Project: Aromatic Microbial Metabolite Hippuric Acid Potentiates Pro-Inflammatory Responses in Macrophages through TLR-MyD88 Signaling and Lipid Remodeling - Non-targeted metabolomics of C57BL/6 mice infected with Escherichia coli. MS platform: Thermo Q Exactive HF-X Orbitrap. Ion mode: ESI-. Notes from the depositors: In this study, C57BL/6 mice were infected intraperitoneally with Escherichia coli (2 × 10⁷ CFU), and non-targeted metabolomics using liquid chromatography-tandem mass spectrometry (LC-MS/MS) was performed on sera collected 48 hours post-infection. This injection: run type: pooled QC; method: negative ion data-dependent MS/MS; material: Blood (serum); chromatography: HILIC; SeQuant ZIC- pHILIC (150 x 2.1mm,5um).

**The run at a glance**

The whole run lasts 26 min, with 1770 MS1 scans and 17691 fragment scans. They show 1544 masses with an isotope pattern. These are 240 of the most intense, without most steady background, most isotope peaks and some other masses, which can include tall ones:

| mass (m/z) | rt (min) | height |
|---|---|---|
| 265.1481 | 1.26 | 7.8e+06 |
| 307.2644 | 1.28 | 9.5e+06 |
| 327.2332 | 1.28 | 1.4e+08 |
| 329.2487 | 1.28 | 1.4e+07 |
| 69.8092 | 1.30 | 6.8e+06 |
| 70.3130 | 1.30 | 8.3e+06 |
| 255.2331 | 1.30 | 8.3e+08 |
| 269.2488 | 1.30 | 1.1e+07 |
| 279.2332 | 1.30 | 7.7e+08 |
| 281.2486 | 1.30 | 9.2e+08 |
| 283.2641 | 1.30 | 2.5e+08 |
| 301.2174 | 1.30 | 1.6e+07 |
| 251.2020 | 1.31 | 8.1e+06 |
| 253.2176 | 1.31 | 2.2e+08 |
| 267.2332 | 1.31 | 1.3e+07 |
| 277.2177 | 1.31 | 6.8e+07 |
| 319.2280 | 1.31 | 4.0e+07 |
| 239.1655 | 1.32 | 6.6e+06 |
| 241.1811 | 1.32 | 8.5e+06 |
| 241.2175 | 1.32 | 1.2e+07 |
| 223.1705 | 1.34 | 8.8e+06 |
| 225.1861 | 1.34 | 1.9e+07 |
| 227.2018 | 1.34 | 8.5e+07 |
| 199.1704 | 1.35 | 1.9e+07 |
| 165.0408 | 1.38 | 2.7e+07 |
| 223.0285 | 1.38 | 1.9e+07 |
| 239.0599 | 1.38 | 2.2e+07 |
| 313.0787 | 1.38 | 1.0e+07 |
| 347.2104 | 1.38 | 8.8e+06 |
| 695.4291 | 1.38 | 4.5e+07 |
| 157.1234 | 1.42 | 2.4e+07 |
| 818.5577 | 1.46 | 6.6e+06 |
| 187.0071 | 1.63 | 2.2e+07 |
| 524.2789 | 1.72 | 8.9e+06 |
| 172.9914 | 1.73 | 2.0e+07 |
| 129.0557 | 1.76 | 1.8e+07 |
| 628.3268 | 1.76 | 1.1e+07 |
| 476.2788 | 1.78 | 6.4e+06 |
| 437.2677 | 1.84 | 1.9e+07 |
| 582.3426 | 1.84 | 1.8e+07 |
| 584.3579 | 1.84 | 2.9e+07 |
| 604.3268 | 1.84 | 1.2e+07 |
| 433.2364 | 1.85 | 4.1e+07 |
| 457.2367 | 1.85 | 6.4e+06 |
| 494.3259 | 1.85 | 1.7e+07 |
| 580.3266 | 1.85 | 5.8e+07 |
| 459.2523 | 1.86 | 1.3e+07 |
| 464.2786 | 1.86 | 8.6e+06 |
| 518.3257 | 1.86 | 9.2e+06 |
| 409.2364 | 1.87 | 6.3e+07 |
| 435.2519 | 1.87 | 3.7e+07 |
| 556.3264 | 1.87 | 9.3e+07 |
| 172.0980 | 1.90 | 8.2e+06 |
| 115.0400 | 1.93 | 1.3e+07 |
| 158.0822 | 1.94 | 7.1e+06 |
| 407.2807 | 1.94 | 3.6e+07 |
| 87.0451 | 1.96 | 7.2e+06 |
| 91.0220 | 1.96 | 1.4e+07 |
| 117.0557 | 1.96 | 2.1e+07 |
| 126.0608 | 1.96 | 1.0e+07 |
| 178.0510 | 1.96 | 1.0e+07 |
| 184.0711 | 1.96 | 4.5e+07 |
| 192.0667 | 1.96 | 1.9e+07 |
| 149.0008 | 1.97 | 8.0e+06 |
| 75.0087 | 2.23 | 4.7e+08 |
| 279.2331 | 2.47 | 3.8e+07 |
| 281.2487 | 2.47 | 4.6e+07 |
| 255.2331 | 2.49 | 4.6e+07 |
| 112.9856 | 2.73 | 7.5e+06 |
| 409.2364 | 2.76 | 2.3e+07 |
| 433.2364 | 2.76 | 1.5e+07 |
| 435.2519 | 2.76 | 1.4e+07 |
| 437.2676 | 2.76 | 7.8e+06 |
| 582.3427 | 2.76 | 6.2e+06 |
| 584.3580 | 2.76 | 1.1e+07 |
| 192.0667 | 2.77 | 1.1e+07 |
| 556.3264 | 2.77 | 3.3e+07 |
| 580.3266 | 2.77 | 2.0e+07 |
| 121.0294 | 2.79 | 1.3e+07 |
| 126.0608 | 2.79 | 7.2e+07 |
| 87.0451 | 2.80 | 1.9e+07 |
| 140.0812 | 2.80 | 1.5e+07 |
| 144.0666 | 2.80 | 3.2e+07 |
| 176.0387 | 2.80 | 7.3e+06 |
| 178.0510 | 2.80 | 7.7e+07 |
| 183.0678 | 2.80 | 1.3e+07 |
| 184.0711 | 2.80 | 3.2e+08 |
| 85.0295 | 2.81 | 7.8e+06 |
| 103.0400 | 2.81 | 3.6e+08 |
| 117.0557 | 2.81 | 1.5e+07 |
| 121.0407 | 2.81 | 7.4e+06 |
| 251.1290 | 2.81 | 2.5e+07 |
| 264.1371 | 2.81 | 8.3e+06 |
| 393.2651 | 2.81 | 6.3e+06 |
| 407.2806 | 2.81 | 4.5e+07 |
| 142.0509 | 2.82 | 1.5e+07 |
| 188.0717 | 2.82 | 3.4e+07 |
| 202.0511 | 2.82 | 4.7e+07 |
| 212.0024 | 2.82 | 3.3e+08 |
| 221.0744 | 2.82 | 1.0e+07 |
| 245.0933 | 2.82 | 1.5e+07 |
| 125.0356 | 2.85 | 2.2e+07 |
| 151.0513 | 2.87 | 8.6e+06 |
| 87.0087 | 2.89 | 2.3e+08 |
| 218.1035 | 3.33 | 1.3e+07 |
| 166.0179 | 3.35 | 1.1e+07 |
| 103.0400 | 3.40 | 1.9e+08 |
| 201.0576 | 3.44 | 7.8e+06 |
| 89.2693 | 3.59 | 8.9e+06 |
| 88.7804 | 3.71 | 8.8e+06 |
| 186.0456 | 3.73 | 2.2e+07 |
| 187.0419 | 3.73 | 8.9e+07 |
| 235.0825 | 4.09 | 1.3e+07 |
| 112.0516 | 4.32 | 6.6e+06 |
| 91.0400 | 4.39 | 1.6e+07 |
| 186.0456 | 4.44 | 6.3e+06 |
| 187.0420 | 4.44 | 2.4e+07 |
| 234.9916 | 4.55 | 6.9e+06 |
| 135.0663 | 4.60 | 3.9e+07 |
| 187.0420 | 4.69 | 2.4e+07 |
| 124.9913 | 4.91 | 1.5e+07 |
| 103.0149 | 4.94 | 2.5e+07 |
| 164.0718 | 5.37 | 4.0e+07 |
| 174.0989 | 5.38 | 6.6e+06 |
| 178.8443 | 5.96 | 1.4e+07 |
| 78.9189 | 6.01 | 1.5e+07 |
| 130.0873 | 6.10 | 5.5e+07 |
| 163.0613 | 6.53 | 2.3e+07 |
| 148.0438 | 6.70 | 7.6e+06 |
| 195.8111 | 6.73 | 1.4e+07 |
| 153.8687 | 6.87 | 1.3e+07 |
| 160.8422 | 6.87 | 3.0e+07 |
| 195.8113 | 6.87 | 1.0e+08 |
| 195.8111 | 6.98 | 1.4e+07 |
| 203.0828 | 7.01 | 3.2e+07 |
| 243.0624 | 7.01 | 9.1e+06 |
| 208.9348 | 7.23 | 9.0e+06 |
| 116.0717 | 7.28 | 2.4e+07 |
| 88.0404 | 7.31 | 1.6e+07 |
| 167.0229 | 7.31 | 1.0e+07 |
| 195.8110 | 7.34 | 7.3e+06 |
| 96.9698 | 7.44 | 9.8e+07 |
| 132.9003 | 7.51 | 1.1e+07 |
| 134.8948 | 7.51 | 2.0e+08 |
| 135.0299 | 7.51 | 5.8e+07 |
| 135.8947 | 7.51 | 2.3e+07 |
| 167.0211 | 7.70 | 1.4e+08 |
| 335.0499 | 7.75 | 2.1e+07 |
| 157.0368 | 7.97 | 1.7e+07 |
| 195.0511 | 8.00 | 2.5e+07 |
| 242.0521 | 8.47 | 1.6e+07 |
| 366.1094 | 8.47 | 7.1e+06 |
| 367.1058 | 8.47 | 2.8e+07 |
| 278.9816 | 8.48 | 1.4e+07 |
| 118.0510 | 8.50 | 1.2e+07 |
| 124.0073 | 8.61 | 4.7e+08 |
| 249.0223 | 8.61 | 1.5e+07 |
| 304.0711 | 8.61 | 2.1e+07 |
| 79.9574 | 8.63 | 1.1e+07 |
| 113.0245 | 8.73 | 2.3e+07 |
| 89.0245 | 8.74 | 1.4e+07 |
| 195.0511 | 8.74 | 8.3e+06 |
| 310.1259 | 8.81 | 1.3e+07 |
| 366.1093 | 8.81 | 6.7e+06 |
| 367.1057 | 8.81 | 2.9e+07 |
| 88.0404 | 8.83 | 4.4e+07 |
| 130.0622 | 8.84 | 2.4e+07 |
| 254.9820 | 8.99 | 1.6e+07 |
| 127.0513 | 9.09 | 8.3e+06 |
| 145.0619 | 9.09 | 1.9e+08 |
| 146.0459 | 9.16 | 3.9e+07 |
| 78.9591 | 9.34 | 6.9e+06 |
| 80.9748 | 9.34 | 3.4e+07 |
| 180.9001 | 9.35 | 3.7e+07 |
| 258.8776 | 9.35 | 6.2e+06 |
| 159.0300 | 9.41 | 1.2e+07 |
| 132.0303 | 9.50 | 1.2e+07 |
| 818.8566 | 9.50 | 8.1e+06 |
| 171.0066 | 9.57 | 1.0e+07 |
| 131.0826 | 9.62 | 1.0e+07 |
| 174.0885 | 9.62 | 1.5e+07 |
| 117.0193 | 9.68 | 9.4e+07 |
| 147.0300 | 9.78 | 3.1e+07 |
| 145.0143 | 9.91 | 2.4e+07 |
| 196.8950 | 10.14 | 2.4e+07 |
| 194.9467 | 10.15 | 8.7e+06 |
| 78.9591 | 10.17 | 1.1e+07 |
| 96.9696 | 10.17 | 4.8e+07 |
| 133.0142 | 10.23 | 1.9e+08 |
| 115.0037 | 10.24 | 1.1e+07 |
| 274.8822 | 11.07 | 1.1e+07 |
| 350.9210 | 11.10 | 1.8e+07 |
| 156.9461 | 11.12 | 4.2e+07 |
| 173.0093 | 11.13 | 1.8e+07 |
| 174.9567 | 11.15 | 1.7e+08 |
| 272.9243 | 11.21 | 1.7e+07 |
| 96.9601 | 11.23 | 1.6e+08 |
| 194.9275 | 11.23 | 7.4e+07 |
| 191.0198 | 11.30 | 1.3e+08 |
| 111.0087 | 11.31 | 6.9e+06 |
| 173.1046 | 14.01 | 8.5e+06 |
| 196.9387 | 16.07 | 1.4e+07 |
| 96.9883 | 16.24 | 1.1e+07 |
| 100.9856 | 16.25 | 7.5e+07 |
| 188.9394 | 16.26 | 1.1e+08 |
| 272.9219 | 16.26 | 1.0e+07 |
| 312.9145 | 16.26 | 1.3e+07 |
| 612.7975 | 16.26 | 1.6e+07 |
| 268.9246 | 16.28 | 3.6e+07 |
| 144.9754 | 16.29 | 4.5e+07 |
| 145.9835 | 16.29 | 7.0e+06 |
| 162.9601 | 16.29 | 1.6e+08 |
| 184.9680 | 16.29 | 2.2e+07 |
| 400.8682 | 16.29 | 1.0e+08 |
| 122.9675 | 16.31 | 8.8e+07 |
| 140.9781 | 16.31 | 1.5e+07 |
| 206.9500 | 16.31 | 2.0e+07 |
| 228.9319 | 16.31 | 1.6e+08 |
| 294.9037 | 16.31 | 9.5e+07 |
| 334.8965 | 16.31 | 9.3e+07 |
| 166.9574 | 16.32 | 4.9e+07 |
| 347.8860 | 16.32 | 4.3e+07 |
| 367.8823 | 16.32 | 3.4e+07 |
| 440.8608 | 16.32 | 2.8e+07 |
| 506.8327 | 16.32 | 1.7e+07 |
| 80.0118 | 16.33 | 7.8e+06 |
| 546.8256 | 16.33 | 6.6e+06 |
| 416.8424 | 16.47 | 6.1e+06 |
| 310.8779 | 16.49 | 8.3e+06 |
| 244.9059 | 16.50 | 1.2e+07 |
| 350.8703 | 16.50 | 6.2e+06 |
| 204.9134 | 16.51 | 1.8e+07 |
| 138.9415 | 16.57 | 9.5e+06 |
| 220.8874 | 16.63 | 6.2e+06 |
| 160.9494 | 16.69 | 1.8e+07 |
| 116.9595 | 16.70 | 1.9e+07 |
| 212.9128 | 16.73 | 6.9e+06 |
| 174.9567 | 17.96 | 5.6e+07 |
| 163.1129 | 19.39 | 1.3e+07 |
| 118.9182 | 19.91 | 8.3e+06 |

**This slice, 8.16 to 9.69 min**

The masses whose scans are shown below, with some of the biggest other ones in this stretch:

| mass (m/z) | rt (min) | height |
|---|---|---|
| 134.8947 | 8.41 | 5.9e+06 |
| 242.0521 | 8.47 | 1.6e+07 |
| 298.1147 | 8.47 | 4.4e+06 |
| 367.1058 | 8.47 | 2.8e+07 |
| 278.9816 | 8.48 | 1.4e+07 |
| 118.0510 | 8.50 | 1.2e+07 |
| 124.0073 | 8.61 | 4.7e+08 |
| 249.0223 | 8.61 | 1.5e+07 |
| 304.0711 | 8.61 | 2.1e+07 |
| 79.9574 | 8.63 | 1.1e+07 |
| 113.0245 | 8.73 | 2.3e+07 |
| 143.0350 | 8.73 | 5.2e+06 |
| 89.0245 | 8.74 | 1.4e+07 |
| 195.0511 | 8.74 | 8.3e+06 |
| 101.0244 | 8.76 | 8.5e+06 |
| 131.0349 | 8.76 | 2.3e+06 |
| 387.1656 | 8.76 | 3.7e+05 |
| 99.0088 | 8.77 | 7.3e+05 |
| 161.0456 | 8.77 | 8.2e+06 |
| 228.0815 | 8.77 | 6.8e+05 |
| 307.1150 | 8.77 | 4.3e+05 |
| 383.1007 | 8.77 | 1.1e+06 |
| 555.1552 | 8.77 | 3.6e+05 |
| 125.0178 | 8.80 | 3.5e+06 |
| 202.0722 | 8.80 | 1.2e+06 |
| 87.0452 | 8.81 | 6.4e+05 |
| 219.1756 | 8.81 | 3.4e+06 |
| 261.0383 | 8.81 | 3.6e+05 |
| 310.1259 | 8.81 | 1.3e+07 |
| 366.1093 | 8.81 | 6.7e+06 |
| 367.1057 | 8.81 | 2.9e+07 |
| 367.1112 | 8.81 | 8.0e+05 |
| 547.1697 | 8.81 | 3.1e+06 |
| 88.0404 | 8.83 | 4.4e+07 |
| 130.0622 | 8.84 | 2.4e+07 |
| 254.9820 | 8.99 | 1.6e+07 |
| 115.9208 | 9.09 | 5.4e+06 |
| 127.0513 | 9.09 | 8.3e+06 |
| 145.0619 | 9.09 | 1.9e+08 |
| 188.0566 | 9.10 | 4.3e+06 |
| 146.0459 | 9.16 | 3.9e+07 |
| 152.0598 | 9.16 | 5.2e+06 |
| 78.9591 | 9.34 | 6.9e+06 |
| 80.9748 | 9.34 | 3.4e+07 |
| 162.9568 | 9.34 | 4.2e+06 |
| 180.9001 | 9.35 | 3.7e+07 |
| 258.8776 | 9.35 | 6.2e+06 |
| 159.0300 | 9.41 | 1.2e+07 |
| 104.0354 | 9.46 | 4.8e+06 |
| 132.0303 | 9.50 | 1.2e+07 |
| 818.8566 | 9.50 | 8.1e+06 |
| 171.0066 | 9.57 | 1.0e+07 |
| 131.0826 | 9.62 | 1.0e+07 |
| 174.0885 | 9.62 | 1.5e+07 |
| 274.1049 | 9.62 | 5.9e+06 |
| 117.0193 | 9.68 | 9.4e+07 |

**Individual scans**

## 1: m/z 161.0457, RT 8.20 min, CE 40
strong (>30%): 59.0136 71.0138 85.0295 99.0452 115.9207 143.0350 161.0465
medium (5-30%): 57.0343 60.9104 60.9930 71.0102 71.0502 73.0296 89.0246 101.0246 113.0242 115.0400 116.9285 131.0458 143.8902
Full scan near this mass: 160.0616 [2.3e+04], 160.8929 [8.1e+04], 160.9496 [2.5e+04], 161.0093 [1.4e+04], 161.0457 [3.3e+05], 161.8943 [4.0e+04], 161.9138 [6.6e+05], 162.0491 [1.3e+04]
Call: Composition C6H9O5-; not identified further. Estimated probability 1.00.
Peak formulas, by exact mass:
- 57.0343: C3H5O-
- 59.0136: C2H3O2-
- 60.9930: CHO3-
- 71.0138: C3H3O2- loss of C3H6O3
- 71.0502: C4H7O- loss of C2H2O4
- 73.0296: C3H5O2- loss of C3H4O3
- 85.0295: C4H5O2- loss of C2H4O3
- 89.0246: C3H5O3- loss of C3H4O2
- 99.0452: C5H7O2- loss of CH2O3
- 101.0246: C4H5O3- loss of C2H4O2
- 113.0242: C5H5O3- loss of CH4O2
- 115.0400: C5H7O3- loss of CH2O2
- 143.0350: C6H7O4- loss of H2O
- 161.0465: C6H9O5- precursor

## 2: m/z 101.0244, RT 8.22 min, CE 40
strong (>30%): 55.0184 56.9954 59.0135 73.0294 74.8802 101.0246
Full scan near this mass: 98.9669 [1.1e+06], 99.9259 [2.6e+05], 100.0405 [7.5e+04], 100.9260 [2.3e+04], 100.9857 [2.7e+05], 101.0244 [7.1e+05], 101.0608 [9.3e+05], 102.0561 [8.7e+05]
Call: Composition C4H5O3-; not identified further. Possibly formed in the source. Estimated probability 1.00.
Peak formulas, by exact mass:
- 55.0184: C3H3O- loss of CH2O2
- 59.0135: C2H3O2- loss of C2H2O
- 73.0294: C3H5O2- loss of CO
- 101.0246: C4H5O3- precursor

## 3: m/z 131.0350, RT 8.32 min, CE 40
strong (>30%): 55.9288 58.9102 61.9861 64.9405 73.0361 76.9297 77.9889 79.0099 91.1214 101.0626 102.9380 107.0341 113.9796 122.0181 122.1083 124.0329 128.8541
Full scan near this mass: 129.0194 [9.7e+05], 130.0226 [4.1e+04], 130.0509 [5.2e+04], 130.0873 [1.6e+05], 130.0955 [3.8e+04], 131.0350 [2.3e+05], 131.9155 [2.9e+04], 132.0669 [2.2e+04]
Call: Best ion formula, uncertain: C5H7O4-. Some main peaks are unassigned, so the spectrum may be mixed.

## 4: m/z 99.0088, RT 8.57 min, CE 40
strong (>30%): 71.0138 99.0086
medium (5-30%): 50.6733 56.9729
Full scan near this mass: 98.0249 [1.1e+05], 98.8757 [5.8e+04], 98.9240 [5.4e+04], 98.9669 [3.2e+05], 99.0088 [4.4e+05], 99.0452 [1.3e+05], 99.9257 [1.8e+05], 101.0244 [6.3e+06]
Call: C4H3O3-; most likely C4H4O3 as [M-H]-. No structure assigned. A better scan would help confirm this. Estimated probability 0.87. The spectrum may be mixed.
Peak formulas, by exact mass:
- 71.0138: C3H3O2- loss of CO
- 99.0086: C4H3O3- precursor
Structure candidates for C4H4O3 [M-H]-, most likely first:
- 2-oxobutanedial, O=CCC(=O)C=O (8%)
- Succinic anhydride, O=C1CCC(=O)O1 (3%)
- something else (89%)

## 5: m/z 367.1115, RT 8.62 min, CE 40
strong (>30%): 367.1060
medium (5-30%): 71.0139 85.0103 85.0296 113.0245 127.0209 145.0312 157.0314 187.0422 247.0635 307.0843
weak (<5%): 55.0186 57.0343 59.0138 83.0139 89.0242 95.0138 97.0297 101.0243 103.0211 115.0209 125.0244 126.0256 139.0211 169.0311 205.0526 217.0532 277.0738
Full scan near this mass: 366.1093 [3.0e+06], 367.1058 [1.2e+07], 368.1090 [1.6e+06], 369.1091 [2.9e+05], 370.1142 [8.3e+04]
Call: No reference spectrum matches. No formula scored well. The spectrum may be mixed.

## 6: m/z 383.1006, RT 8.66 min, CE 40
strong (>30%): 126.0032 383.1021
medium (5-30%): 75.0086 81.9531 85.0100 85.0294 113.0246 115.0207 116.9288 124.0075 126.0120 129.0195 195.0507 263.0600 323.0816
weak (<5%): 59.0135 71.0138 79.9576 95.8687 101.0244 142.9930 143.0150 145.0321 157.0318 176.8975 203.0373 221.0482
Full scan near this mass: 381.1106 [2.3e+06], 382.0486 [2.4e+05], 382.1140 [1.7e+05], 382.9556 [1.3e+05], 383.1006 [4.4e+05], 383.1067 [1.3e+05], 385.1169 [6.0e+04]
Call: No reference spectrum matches. No formula scored well. Precursor loses C6H10O5 to 221.0482, C6H12O6 to 203.0373.

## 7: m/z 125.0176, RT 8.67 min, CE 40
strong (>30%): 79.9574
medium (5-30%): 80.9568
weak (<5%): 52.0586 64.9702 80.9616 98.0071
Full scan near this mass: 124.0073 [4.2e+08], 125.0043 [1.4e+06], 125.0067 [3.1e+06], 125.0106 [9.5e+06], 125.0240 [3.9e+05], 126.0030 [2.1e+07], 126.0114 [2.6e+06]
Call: Reads as inorganic or metal-containing ion. Estimated probability 0.80. The spectrum may be mixed.

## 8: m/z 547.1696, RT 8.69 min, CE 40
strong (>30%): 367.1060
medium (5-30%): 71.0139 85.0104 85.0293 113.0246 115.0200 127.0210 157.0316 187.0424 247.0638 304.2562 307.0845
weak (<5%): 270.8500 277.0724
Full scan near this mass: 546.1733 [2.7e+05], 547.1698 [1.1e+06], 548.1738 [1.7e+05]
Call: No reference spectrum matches. No formula scored well. Precursor loses C6H12O6 to 367.1060.

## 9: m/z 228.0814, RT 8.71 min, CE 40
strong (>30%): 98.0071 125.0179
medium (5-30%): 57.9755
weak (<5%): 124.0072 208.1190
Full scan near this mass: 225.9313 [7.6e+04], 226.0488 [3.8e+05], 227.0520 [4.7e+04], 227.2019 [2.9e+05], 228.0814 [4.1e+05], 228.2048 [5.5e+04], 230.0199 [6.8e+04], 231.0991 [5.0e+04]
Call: Likely Ergothioneine, C[N+](C)(C)C(Cc1cnc([S-])[nH]1)C(=O)O (C9H15N3O2S, [M-H]-). Estimated probability 0.83. Class: Carboxylic acids and derivatives.
Peak formulas, by exact mass:
- 57.9755: CNS-
- 98.0071: C4H4NS-
- 125.0179: C5H5N2S-
Structure candidates for C9H15N3O2S [M-H]-, most likely first:
- Ergothioneine, C[N+](C)(C)C(Cc1cnc([S-])[nH]1)C(=O)O (83%)
- something else (17%)

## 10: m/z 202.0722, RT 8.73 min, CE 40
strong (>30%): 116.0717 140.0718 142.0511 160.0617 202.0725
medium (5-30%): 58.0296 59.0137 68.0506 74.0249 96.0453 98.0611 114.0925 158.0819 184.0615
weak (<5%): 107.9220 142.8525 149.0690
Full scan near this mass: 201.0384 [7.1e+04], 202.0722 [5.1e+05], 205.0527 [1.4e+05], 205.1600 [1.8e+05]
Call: Composition C8H12NO5-; not identified further. Estimated probability 1.00. Class: Carboxylic acids and derivatives.
Peak formulas, by exact mass:
- 58.0296: C2H4NO-
- 59.0137: C2H3O2-
- 68.0506: C4H6N-
- 74.0249: C2H4NO2-
- 96.0453: C5H6NO-
- 98.0611: C5H8NO-
- 114.0925: C6H12NO- loss of C2O4
- 116.0717: C5H10NO2- loss of C3H2O3
- 140.0718: C7H10NO2- loss of CH2O3
- 142.0511: C6H8NO3- loss of C2H4O2
- 158.0819: C7H12NO3- loss of CO2
- 160.0617: C6H10NO4- loss of C2H2O
- 184.0615: C8H10NO4- loss of H2O
- 202.0725: C8H12NO5- precursor

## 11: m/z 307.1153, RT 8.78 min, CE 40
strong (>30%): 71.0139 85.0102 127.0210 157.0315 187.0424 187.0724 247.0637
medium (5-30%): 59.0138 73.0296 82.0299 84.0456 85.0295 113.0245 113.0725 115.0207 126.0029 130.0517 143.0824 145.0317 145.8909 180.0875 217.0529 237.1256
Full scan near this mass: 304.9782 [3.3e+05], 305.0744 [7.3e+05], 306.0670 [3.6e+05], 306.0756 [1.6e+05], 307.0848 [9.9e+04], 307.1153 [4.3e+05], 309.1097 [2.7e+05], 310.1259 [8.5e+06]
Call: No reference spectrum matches. No formula scored well.

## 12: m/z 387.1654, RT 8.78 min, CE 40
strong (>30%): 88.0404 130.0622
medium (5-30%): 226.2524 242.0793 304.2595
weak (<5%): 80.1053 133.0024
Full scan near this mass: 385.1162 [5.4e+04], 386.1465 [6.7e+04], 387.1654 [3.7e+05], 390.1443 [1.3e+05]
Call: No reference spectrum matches. Tentative formulas, best first: C12H28N4O8P- 0.08.

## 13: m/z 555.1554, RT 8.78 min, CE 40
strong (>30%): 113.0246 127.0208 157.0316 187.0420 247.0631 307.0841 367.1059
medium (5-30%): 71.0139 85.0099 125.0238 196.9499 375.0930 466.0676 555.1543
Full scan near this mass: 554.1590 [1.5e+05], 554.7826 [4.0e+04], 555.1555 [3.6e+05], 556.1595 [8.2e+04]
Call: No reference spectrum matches. No formula scored well. Precursor loses C6H12O6 to 375.0930.

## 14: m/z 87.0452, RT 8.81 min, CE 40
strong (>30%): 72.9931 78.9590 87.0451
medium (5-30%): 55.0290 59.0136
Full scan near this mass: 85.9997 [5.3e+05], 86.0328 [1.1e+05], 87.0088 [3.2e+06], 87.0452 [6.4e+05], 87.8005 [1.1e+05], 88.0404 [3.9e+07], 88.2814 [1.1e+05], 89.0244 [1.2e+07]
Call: C4H7O2-; most likely C4H8O2 as [M-H]-. No structure assigned. The spectrum may be mixed.

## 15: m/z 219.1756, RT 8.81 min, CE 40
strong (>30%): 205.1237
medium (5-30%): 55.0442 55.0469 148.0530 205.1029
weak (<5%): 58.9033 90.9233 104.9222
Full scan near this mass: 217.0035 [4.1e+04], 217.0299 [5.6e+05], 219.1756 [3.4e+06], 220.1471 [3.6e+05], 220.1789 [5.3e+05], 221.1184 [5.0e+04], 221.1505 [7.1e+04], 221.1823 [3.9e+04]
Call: Best ion formula, uncertain: C15H23O-. Some main peaks are unassigned, so the spectrum may be mixed.

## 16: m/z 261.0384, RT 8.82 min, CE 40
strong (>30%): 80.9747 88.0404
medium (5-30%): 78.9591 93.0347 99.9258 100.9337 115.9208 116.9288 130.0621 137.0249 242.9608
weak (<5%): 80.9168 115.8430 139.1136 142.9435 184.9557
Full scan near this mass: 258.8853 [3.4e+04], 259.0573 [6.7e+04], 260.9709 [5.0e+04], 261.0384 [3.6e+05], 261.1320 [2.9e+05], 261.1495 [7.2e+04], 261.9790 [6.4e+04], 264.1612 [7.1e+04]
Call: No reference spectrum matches. No formula scored well. Precursor loses C6H12O6 to 80.9747. The spectrum may be mixed.

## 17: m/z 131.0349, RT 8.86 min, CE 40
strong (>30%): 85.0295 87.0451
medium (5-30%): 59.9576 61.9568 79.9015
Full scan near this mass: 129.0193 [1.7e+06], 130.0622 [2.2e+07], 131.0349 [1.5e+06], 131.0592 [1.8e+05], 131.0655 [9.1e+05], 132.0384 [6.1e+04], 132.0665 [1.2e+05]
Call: Composition C5H7O4-; not identified further. Estimated probability 1.00.
Peak formulas, by exact mass:
- 85.0295: C4H5O2- loss of CH2O2
- 87.0451: C4H7O2- loss of CO2

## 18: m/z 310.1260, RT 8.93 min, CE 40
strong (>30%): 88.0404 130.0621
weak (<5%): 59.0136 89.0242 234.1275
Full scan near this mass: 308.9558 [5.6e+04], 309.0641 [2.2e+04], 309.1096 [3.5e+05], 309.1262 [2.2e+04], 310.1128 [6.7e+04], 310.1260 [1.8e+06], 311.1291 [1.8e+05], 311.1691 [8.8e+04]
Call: C10H20N3O8- fits the precursor's mass; [M-H]- of C10H21N3O8. Structure not assigned.
Peak formulas, by exact mass:
- 59.0136: C2H3O2-
- 88.0404: C3H6NO2-
- 130.0621: C4H8N3O2-

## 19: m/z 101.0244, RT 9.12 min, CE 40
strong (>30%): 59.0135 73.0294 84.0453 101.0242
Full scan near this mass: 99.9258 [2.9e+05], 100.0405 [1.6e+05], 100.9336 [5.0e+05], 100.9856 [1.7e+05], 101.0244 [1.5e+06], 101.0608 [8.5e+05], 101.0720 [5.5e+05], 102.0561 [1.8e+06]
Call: Composition C4H5O3-; not identified further. Estimated probability 0.99.
Peak formulas, by exact mass:
- 59.0135: C2H3O2- loss of C2H2O
- 73.0294: C3H5O2- loss of CO
- 101.0242: C4H5O3- precursor

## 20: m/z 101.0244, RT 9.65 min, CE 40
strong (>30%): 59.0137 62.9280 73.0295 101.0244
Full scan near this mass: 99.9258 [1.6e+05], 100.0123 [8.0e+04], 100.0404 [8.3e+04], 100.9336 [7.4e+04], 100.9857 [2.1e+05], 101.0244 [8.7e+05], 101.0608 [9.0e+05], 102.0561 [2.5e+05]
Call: Composition C4H5O3-; not identified further. Estimated probability 0.99.
Peak formulas, by exact mass:
- 59.0137: C2H3O2- loss of C2H2O
- 73.0295: C3H5O2- loss of CO
- 101.0244: C4H5O3- precursor

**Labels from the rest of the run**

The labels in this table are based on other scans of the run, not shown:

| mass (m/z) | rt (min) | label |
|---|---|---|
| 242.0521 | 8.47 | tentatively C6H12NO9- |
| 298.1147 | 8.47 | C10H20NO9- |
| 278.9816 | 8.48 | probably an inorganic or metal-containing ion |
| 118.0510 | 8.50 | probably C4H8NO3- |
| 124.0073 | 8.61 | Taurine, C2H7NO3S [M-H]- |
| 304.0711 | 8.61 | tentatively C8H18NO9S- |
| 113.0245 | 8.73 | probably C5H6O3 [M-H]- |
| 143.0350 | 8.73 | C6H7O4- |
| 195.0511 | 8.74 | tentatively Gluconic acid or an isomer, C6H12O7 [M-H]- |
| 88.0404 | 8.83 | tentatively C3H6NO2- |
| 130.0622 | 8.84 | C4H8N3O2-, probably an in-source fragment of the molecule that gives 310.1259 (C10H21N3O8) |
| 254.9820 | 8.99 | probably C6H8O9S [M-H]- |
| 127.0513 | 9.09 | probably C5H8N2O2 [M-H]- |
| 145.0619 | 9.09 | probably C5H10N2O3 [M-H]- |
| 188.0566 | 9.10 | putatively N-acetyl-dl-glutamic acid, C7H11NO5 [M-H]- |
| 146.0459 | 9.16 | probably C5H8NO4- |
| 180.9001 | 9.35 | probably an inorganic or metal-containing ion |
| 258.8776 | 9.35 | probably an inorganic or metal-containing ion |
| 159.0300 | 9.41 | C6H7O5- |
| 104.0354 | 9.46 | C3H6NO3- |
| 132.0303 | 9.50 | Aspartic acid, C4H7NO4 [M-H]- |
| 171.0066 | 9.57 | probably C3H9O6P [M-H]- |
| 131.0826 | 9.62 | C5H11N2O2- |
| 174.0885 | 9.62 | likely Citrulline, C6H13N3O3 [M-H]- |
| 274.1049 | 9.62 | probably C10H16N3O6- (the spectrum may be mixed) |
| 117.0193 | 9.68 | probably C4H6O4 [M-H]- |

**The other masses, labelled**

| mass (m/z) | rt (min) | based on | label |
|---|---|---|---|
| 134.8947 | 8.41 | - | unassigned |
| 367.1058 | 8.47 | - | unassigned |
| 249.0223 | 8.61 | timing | probably [2M-H]- of the molecule that gives 124.0073 (Taurine) |
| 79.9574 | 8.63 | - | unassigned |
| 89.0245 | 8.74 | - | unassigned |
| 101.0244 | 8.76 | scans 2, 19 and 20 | C4H5O3- |
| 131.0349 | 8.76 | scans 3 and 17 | tentatively C5H7O4- (the spectrum may be mixed) |
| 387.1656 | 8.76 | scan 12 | unassigned |
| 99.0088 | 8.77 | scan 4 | probably C4H4O3 [M-H]- (the spectrum may be mixed) |
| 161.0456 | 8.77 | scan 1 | C6H9O5- |
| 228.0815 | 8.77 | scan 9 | likely Ergothioneine, C9H15N3O2S [M-H]- |
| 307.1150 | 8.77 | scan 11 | unassigned |
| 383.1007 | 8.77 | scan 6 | unassigned |
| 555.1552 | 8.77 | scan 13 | unassigned |
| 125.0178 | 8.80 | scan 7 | probably an inorganic or metal-containing ion |
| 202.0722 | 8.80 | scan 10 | C8H12NO5- |
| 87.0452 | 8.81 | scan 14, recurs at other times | probably C4H8O2 [M-H]- (the spectrum may be mixed) (perhaps background, or a peak's tail) |
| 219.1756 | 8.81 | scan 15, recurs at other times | tentatively C15H23O- (the spectrum may be mixed) (perhaps background, or a peak's tail) |
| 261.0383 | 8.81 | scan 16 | unassigned |
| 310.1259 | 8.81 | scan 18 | probably C10H21N3O8 [M-H]- |
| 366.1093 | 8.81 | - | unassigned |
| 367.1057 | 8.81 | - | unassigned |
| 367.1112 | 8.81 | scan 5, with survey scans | probably an isotope peak of 366.1093 |
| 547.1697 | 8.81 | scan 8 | unassigned |
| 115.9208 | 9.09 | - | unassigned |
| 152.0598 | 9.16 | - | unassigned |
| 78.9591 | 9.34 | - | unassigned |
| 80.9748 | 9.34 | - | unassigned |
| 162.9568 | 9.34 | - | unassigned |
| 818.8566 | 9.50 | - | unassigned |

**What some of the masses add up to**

- At 8.61 min, 2 masses probably come from one molecule, Taurine (C2H7NO3S): 124.0073 [M-H]- and 249.0223 [2M-H]-.
- At 8.81 min, 2 masses probably come from one molecule, C10H21N3O8: 310.1259 [M-H]- and 130.0622 fragment.